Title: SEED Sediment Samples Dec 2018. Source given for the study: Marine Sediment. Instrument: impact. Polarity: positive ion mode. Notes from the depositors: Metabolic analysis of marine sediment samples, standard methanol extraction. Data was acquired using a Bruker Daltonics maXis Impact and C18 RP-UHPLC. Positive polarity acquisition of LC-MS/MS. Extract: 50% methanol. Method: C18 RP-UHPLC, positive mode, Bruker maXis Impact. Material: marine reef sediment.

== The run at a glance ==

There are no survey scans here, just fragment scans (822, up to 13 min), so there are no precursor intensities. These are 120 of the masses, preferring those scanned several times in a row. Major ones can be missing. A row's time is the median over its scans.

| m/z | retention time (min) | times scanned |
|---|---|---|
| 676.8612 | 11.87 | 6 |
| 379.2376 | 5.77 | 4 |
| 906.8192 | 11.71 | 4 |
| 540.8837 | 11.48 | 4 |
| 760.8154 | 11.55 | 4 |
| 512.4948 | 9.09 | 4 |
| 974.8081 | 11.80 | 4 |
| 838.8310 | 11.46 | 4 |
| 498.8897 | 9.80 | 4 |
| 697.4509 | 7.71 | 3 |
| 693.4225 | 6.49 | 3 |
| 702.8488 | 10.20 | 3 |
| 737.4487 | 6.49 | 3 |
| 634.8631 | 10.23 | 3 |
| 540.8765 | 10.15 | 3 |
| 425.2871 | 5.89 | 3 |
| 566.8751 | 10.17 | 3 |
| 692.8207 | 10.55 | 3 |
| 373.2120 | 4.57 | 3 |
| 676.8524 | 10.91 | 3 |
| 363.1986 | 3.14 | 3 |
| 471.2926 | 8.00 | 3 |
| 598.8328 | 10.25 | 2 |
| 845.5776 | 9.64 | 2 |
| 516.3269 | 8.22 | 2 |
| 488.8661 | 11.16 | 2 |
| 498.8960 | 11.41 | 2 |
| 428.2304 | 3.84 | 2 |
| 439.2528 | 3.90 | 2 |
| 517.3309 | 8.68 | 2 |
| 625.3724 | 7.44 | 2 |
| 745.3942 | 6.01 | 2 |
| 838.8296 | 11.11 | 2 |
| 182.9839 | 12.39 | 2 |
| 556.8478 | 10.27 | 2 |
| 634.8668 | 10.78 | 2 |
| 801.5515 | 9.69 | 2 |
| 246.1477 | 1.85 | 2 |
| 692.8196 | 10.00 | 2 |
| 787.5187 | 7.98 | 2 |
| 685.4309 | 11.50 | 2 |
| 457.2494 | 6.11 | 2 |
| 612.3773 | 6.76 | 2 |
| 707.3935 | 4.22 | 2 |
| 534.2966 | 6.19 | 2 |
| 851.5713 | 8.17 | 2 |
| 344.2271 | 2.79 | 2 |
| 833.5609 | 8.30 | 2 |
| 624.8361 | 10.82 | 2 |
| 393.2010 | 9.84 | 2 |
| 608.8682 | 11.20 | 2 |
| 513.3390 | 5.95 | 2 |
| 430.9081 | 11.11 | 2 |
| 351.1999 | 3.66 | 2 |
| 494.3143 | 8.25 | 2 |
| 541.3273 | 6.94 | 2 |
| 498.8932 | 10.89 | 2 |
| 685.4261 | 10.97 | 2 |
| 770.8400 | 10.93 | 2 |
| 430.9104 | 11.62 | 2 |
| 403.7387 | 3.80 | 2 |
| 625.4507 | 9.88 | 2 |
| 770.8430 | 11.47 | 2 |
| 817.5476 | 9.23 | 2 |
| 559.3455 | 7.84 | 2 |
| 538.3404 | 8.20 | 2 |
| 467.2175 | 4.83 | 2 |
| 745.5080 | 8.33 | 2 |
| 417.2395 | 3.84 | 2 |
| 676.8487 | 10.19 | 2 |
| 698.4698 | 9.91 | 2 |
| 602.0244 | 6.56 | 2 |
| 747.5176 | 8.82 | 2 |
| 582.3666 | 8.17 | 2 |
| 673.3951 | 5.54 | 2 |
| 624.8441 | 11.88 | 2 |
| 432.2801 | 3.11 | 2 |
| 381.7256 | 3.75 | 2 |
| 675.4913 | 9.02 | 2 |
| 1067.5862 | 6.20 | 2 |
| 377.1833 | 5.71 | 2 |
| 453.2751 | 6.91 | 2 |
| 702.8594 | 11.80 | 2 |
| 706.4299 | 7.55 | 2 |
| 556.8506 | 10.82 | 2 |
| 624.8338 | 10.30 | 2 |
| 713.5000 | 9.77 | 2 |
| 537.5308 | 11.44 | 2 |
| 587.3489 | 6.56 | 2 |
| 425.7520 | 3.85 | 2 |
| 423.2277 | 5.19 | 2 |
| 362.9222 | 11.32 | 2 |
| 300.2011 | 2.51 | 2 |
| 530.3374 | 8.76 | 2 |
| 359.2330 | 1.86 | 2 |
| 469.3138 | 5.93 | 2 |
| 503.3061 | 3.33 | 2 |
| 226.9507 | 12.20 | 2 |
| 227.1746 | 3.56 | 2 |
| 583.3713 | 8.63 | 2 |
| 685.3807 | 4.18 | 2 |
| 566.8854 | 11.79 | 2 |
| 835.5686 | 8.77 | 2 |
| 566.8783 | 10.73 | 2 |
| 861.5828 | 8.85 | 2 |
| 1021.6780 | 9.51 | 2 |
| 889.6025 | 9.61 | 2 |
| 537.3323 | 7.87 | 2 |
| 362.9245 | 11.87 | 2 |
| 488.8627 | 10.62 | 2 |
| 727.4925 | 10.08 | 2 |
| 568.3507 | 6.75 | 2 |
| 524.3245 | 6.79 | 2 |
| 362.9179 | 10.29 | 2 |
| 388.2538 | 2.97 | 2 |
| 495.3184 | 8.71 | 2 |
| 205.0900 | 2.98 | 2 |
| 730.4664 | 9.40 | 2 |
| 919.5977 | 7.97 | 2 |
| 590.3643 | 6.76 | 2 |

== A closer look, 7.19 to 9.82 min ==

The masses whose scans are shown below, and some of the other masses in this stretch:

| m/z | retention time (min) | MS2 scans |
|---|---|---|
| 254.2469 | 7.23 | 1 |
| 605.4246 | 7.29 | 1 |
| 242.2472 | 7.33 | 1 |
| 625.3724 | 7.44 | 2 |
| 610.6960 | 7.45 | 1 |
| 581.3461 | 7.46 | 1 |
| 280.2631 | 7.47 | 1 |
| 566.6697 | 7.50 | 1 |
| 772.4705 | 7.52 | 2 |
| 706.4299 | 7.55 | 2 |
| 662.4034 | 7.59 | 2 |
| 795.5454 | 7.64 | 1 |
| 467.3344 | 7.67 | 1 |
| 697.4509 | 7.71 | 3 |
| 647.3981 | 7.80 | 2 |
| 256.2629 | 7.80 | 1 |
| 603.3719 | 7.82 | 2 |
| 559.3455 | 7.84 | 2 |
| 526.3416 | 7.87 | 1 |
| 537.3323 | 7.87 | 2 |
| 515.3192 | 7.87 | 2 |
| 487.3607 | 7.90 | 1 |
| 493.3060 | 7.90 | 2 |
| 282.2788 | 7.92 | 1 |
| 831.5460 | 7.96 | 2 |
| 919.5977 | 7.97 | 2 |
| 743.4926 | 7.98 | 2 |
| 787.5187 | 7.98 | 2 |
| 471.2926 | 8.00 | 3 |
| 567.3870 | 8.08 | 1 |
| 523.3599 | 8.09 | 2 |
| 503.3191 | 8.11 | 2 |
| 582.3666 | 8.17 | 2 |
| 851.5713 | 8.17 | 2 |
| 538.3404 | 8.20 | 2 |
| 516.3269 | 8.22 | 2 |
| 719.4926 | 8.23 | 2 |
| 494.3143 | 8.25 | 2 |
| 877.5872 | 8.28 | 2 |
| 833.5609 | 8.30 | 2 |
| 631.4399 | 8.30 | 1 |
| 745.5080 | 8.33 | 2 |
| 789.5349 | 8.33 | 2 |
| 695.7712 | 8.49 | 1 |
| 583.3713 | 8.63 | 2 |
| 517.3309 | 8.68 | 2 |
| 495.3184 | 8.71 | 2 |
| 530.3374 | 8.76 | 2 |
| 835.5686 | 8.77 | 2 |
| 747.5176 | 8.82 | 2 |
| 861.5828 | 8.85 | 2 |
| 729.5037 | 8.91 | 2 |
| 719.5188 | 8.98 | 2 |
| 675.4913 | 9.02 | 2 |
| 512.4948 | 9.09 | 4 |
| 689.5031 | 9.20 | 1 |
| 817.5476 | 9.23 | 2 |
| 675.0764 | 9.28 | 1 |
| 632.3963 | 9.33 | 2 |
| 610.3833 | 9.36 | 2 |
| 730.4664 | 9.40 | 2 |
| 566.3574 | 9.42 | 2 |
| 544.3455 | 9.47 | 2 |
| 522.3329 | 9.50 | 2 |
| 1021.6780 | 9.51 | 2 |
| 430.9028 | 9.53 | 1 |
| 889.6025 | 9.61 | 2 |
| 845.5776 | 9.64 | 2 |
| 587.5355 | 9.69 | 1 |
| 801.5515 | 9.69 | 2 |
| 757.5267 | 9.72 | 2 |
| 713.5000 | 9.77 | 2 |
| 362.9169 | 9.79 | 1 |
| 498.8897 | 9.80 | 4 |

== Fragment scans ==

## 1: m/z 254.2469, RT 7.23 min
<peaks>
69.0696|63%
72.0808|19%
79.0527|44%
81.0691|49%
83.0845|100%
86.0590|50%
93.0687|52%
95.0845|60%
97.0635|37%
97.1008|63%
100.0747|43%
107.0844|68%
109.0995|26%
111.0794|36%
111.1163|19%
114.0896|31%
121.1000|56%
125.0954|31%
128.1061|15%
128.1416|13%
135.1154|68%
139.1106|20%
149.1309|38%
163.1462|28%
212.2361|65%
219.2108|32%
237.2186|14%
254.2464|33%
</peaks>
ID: Ion C16H32NO+, likely [M+H]+ of C16H31NO; structure open. A better scan would help confirm this. (p = 0.76).
Peak formulas, by exact mass: 254.2464 precursor; 219.2108 C16H27+; 212.2361 C14H30N+; 139.1106 C9H15O+; 128.1061 C7H14NO+; 125.0954 C8H13O+; 121.1000 C9H13+; 111.1163 C8H15+; 111.0794 C7H11O+; 100.0747 C5H10NO+; 97.1008 C7H13+; 95.0845 C7H11+; 86.0590 C4H8NO+; 83.0845 C6H11+; 81.0691 C6H9+; 72.0808 C4H10N+; 69.0696 C5H9+

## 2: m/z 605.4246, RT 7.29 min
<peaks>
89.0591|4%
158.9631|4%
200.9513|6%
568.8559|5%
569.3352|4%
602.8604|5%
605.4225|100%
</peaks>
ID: Tentative composition C30H62NaO10+. Another ion of the same compound would help confirm this.

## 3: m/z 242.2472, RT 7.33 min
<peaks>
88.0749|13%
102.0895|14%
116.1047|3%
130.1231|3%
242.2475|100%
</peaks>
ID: The ion is C15H32NO+. A better scan would help confirm this.

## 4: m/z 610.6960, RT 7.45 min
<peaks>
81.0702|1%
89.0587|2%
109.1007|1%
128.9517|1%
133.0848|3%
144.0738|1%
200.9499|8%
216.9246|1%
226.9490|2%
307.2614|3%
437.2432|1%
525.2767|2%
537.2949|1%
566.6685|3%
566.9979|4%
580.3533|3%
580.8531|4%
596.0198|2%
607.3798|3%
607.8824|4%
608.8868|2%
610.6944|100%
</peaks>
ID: Fragments with one fitting formula: 109.1007 C8H13+, 81.0702 C6H9+.

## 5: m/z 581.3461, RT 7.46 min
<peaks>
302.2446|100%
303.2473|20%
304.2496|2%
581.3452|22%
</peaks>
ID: Tentative composition C33H50NaO7+. A better scan would help confirm this. (p = 0.75)

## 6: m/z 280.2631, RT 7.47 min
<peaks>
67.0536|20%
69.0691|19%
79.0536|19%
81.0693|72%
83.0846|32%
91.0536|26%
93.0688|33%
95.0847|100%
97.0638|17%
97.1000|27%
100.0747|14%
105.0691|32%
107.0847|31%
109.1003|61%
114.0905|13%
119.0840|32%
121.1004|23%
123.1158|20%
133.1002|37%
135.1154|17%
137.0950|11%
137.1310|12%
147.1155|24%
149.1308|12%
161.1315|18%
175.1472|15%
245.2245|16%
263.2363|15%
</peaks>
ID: A weak lead: FA 18:2 amide, C18H33NO, [M+H]+. (p = 0.56).
Peak formulas, by exact mass: 263.2363 C18H31O+; 137.0950 C9H13O+; 133.1002 C10H13+; 123.1158 C9H15+; 121.1004 C9H13+; 114.0905 C6H12NO+; 109.1003 C8H13+; 107.0847 C8H11+; 105.0691 C8H9+; 100.0747 C5H10NO+; 97.0638 C6H9O+; 95.0847 C7H11+; 93.0688 C7H9+; 91.0536 C7H7+; 83.0846 C6H11+; 81.0693 C6H9+; 79.0536 C6H7+; 69.0691 C5H9+; 67.0536 C5H7+

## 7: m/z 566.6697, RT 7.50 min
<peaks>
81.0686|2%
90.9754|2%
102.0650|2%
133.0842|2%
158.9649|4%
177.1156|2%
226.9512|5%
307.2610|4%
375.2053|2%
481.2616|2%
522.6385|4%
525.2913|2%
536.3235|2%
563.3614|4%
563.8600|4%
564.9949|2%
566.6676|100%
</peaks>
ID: Reads as inorganic or metal-containing ion. A better scan would help confirm this. (p = 0.78)

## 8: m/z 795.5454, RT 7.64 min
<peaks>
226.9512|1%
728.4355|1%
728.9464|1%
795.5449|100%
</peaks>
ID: Tentative composition C39H80NaO14+. Another ion of the same compound would help confirm this.

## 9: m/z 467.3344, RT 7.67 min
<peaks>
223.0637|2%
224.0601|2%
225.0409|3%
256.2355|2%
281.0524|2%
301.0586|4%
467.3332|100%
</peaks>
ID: Reads as siloxane background ion. A better scan would help confirm this. (p = 0.93)

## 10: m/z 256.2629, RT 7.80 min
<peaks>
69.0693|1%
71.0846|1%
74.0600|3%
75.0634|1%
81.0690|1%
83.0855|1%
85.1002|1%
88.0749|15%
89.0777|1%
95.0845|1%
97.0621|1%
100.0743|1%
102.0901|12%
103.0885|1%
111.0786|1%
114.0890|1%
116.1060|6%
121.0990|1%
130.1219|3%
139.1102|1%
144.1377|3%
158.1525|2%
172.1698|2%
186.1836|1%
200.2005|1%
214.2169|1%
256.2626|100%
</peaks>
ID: Likely Palmitamide, CCCCCCCCCCCCCCCC(N)=O or a close isomer (C16H33NO, [M+H]+). A better scan would help confirm this. (p = 0.72).
Peak formulas, by exact mass: 256.2626 precursor; 200.2005 C12H26NO+; 172.1698 C10H22NO+; 144.1377 C8H18NO+; 130.1219 C7H16NO+; 116.1060 C6H14NO+; 95.0845 C7H11+; 88.0749 C4H10NO+; 85.1002 C6H13+; 83.0855 C6H11+; 81.0690 C6H9+; 74.0600 C3H8NO+
Possible structures for C16H33NO [M+H]+ (probability): Palmitamide, CCCCCCCCCCCCCCCC(N)=O: 0.37; N-octyloctanamide, CCCCCCCCNC(=O)CCCCCCC: 0.23; N-(6-methylheptyl)octanamide, CCCCCCCC(=O)NCCCCCC(C)C: 0.08; 6-methyl-N-octylheptanamide, CCCCCCCCNC(=O)CCCCC(C)C: 0.06; N-tetradecylacetamide, CCCCCCCCCCCCCCNC(C)=O: 0.03; none of these: 0.23

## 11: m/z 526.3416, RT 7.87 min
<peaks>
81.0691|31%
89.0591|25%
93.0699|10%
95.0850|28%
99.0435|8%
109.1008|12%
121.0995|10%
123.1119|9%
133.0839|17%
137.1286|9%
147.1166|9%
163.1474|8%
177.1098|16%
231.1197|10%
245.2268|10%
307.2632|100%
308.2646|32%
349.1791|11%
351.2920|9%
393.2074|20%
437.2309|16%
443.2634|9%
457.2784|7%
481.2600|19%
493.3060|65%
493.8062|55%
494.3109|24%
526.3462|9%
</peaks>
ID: Fragments with one fitting formula: 163.1474 C12H19+, 147.1166 C11H15+, 109.1008 C8H13+, 95.0850 C7H11+, 93.0699 C7H9+, 89.0591 C4H9O2+.

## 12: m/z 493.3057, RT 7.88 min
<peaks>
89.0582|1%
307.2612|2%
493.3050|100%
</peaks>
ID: Tentative composition C30H41N2O4+. A better scan would help confirm this.

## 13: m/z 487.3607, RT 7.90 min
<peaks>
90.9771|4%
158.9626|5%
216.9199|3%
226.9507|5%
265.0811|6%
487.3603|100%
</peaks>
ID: Tentative composition C25H52NaO7+. Another ion of the same compound would help confirm this.

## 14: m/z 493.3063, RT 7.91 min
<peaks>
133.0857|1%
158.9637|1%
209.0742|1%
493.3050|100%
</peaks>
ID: Tentative composition C30H41N2O4+. A better scan would help confirm this.

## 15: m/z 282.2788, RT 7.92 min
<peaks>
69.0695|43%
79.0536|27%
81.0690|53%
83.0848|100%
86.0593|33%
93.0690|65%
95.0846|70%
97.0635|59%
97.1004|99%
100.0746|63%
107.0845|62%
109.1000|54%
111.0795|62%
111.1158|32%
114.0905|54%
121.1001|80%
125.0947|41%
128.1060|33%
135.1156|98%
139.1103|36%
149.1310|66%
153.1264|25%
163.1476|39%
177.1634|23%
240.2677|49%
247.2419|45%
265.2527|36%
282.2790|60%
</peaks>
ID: A weak lead: FA 18:1 amide, C18H35NO, [M+H]+. (p = 0.52).
Peak formulas, by exact mass: 282.2790 precursor; 265.2527 C18H33O+; 247.2419 C18H31+; 240.2677 C16H34N+; 153.1264 C10H17O+; 128.1060 C7H14NO+; 121.1001 C9H13+; 114.0905 C6H12NO+; 111.1158 C8H15+; 111.0795 C7H11O+; 107.0845 C8H11+; 100.0746 C5H10NO+; 97.1004 C7H13+; 95.0846 C7H11+; 93.0690 C7H9+; 86.0593 C4H8NO+; 83.0848 C6H11+; 81.0690 C6H9+; 79.0536 C6H7+; 69.0695 C5H9+

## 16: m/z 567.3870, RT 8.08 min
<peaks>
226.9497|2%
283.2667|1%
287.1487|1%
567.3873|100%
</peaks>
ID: Ion C30H56NaO8+, likely [M+Na]+ of C30H56O8; structure open.

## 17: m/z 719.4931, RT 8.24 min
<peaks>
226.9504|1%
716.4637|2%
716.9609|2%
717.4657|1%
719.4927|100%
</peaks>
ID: Tentative composition C36H72NaO12+. Another ion of the same compound would help confirm this.

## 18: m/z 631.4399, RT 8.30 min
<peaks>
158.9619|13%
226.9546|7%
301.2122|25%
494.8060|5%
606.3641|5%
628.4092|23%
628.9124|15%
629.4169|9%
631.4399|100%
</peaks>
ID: Tentative composition C32H64NaO10+. Another ion of the same compound would help confirm this.

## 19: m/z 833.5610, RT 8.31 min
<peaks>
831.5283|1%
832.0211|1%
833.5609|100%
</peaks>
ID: Tentative composition C42H82NaO14+. Another ion of the same compound would help confirm this.

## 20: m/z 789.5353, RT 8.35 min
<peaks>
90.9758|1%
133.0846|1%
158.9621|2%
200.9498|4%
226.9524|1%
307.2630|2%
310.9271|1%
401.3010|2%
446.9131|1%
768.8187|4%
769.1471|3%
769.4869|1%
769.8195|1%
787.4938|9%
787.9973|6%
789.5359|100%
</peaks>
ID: Tentative composition C40H78NaO13+. Another ion of the same compound would help confirm this.

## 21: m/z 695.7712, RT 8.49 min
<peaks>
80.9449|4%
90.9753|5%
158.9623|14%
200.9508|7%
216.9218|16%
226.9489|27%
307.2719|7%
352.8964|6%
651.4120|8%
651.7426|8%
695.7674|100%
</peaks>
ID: Reads as inorganic or metal-containing ion. (p = 0.80)

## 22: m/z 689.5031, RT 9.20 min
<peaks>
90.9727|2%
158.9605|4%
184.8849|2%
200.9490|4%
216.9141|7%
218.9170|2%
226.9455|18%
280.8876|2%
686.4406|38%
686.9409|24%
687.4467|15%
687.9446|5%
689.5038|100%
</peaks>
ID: Reads as inorganic or metal-containing ion. (p = 0.80)

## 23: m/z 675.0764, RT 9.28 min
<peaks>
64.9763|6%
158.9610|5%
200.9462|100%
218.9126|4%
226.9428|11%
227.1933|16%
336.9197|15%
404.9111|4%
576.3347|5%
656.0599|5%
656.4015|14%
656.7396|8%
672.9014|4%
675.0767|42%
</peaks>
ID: Reads as inorganic or metal-containing ion. (p = 0.80)

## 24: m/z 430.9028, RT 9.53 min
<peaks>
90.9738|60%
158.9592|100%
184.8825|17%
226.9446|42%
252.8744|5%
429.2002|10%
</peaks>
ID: Reads as inorganic or metal-containing ion. (p = 0.80)

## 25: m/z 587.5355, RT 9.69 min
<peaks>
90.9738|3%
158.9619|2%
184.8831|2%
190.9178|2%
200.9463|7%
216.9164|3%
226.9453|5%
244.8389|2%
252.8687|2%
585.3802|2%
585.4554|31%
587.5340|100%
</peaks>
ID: Reads as inorganic or metal-containing ion. (p = 0.80)

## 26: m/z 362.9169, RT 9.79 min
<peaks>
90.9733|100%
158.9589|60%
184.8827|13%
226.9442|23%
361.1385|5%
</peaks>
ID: Reads as inorganic or metal-containing ion. (p = 0.80)

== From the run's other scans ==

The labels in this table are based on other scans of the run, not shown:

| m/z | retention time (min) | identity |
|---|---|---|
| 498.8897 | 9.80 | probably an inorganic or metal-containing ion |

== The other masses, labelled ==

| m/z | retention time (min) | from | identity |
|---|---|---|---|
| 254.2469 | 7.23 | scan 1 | probably C16H31NO [M+H]+ |
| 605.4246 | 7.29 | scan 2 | tentatively C30H62NaO10+ |
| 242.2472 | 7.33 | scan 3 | probably C15H32NO+ |
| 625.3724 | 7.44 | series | probably an ethoxylated polymer, in a series 44.026 Da apart in neutral mass |
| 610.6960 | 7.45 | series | probably an ethoxylated polymer, in a series 44.026 Da apart in neutral mass |
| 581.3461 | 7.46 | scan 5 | tentatively C33H50NaO7+, in a PEG-type series, so probably a contaminant |
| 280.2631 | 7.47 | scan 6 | tentatively FA 18:2 amide, C18H33NO [M+H]+ |
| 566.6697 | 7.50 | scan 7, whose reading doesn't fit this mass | probably an ethoxylated polymer, in a series 44.026 Da apart in neutral mass |
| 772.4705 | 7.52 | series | probably an ethoxylated polymer, in a series 44.026 Da apart in neutral mass |
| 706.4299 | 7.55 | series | probably an ethoxylated polymer, in a series 44.026 Da apart in neutral mass |
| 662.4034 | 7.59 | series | probably an ethoxylated polymer, in a series 44.026 Da apart in neutral mass |
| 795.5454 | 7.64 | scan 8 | tentatively C39H80NaO14+ |
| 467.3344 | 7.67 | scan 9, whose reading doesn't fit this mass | unassigned |
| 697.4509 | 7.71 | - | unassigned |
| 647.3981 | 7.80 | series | probably an ethoxylated polymer, in a series 44.026 Da apart in neutral mass |
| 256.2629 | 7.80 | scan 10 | likely Palmitamide or an isomer, C16H33NO [M+H]+, usually a lab contaminant |
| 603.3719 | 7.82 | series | probably an ethoxylated polymer, in a series 44.026 Da apart in neutral mass |
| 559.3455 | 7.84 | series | probably an ethoxylated polymer, in a series 44.026 Da apart in neutral mass |
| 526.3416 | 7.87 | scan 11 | unassigned |
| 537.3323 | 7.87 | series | probably an ethoxylated polymer, in a series 44.026 Da apart in neutral mass |
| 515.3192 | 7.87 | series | probably an ethoxylated polymer, in a series 44.026 Da apart in neutral mass |
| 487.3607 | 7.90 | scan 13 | tentatively C25H52NaO7+ |
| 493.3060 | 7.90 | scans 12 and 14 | tentatively C30H41N2O4+ |
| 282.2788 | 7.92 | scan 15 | tentatively FA 18:1 amide, C18H35NO [M+H]+, usually a lab contaminant |
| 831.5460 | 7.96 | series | probably an ethoxylated polymer, in a series 44.026 Da apart in neutral mass |
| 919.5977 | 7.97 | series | probably an ethoxylated polymer, in a series 44.026 Da apart in neutral mass |
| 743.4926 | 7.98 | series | probably an ethoxylated polymer, in a series 44.026 Da apart in neutral mass |
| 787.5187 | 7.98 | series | probably an ethoxylated polymer, in a series 44.026 Da apart in neutral mass |
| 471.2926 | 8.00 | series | probably an ethoxylated polymer, in a series 44.026 Da apart in neutral mass |
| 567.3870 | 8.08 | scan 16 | probably C30H56O8 [M+Na]+ |
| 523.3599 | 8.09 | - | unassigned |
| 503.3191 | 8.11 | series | probably an ethoxylated polymer, in a series 44.026 Da apart in neutral mass |
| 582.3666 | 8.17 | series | probably an ethoxylated polymer, in a series 44.026 Da apart in neutral mass |
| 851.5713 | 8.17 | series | probably an ethoxylated polymer, in a series 44.026 Da apart in neutral mass |
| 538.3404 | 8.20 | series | probably an ethoxylated polymer, in a series 44.026 Da apart in neutral mass |
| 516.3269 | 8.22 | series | probably an ethoxylated polymer, in a series 44.026 Da apart in neutral mass |
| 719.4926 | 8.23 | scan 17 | tentatively C36H72NaO12+, in a PEG-type series, so probably a contaminant |
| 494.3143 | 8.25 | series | probably an ethoxylated polymer, in a series 44.026 Da apart in neutral mass |
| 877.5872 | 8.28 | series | probably an ethoxylated polymer, in a series 44.026 Da apart in neutral mass |
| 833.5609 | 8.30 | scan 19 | tentatively C42H82NaO14+, in a PEG-type series, so probably a contaminant |
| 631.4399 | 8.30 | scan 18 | tentatively C32H64NaO10+, in a PEG-type series, so probably a contaminant |
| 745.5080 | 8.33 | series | probably an ethoxylated polymer, in a series 44.026 Da apart in neutral mass |
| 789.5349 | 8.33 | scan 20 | tentatively C40H78NaO13+, in a PEG-type series, so probably a contaminant |
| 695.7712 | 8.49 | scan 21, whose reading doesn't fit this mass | unassigned |
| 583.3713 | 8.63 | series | probably an ethoxylated polymer, in a series 44.026 Da apart in neutral mass |
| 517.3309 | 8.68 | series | probably an ethoxylated polymer, in a series 44.026 Da apart in neutral mass |
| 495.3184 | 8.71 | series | probably an ethoxylated polymer, in a series 44.026 Da apart in neutral mass |
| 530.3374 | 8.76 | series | probably an ethoxylated polymer, in a series 44.026 Da apart in neutral mass |
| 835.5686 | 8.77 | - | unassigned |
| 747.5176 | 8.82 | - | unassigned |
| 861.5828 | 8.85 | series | probably an ethoxylated polymer, in a series 44.026 Da apart in neutral mass |
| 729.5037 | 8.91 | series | probably an ethoxylated polymer, in a series 44.026 Da apart in neutral mass |
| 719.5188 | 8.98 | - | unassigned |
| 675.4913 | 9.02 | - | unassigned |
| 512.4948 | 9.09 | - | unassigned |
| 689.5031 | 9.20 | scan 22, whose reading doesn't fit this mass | unassigned |
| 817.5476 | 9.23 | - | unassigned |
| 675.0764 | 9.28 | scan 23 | probably an inorganic or metal-containing ion |
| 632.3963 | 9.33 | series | probably an ethoxylated polymer, in a series 44.026 Da apart in neutral mass |
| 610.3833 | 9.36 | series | probably an ethoxylated polymer, in a series 44.026 Da apart in neutral mass |
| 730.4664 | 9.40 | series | probably an ethoxylated polymer, in a series 44.026 Da apart in neutral mass |
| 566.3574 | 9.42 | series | probably an ethoxylated polymer, in a series 44.026 Da apart in neutral mass |
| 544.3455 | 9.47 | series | probably an ethoxylated polymer, in a series 44.026 Da apart in neutral mass |
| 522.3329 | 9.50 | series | probably an ethoxylated polymer, in a series 44.026 Da apart in neutral mass |
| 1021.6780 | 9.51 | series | probably an ethoxylated polymer, in a series 44.026 Da apart in neutral mass |
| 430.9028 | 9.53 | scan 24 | probably an inorganic or metal-containing ion |
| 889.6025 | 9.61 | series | probably an ethoxylated polymer, in a series 44.026 Da apart in neutral mass |
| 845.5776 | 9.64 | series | probably an ethoxylated polymer, in a series 44.026 Da apart in neutral mass |
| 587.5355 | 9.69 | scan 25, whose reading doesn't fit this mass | unassigned |
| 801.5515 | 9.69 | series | probably an ethoxylated polymer, in a series 44.026 Da apart in neutral mass |
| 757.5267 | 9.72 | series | probably an ethoxylated polymer, in a series 44.026 Da apart in neutral mass |
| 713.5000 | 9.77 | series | probably an ethoxylated polymer, in a series 44.026 Da apart in neutral mass |
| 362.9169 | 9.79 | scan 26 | probably an inorganic or metal-containing ion |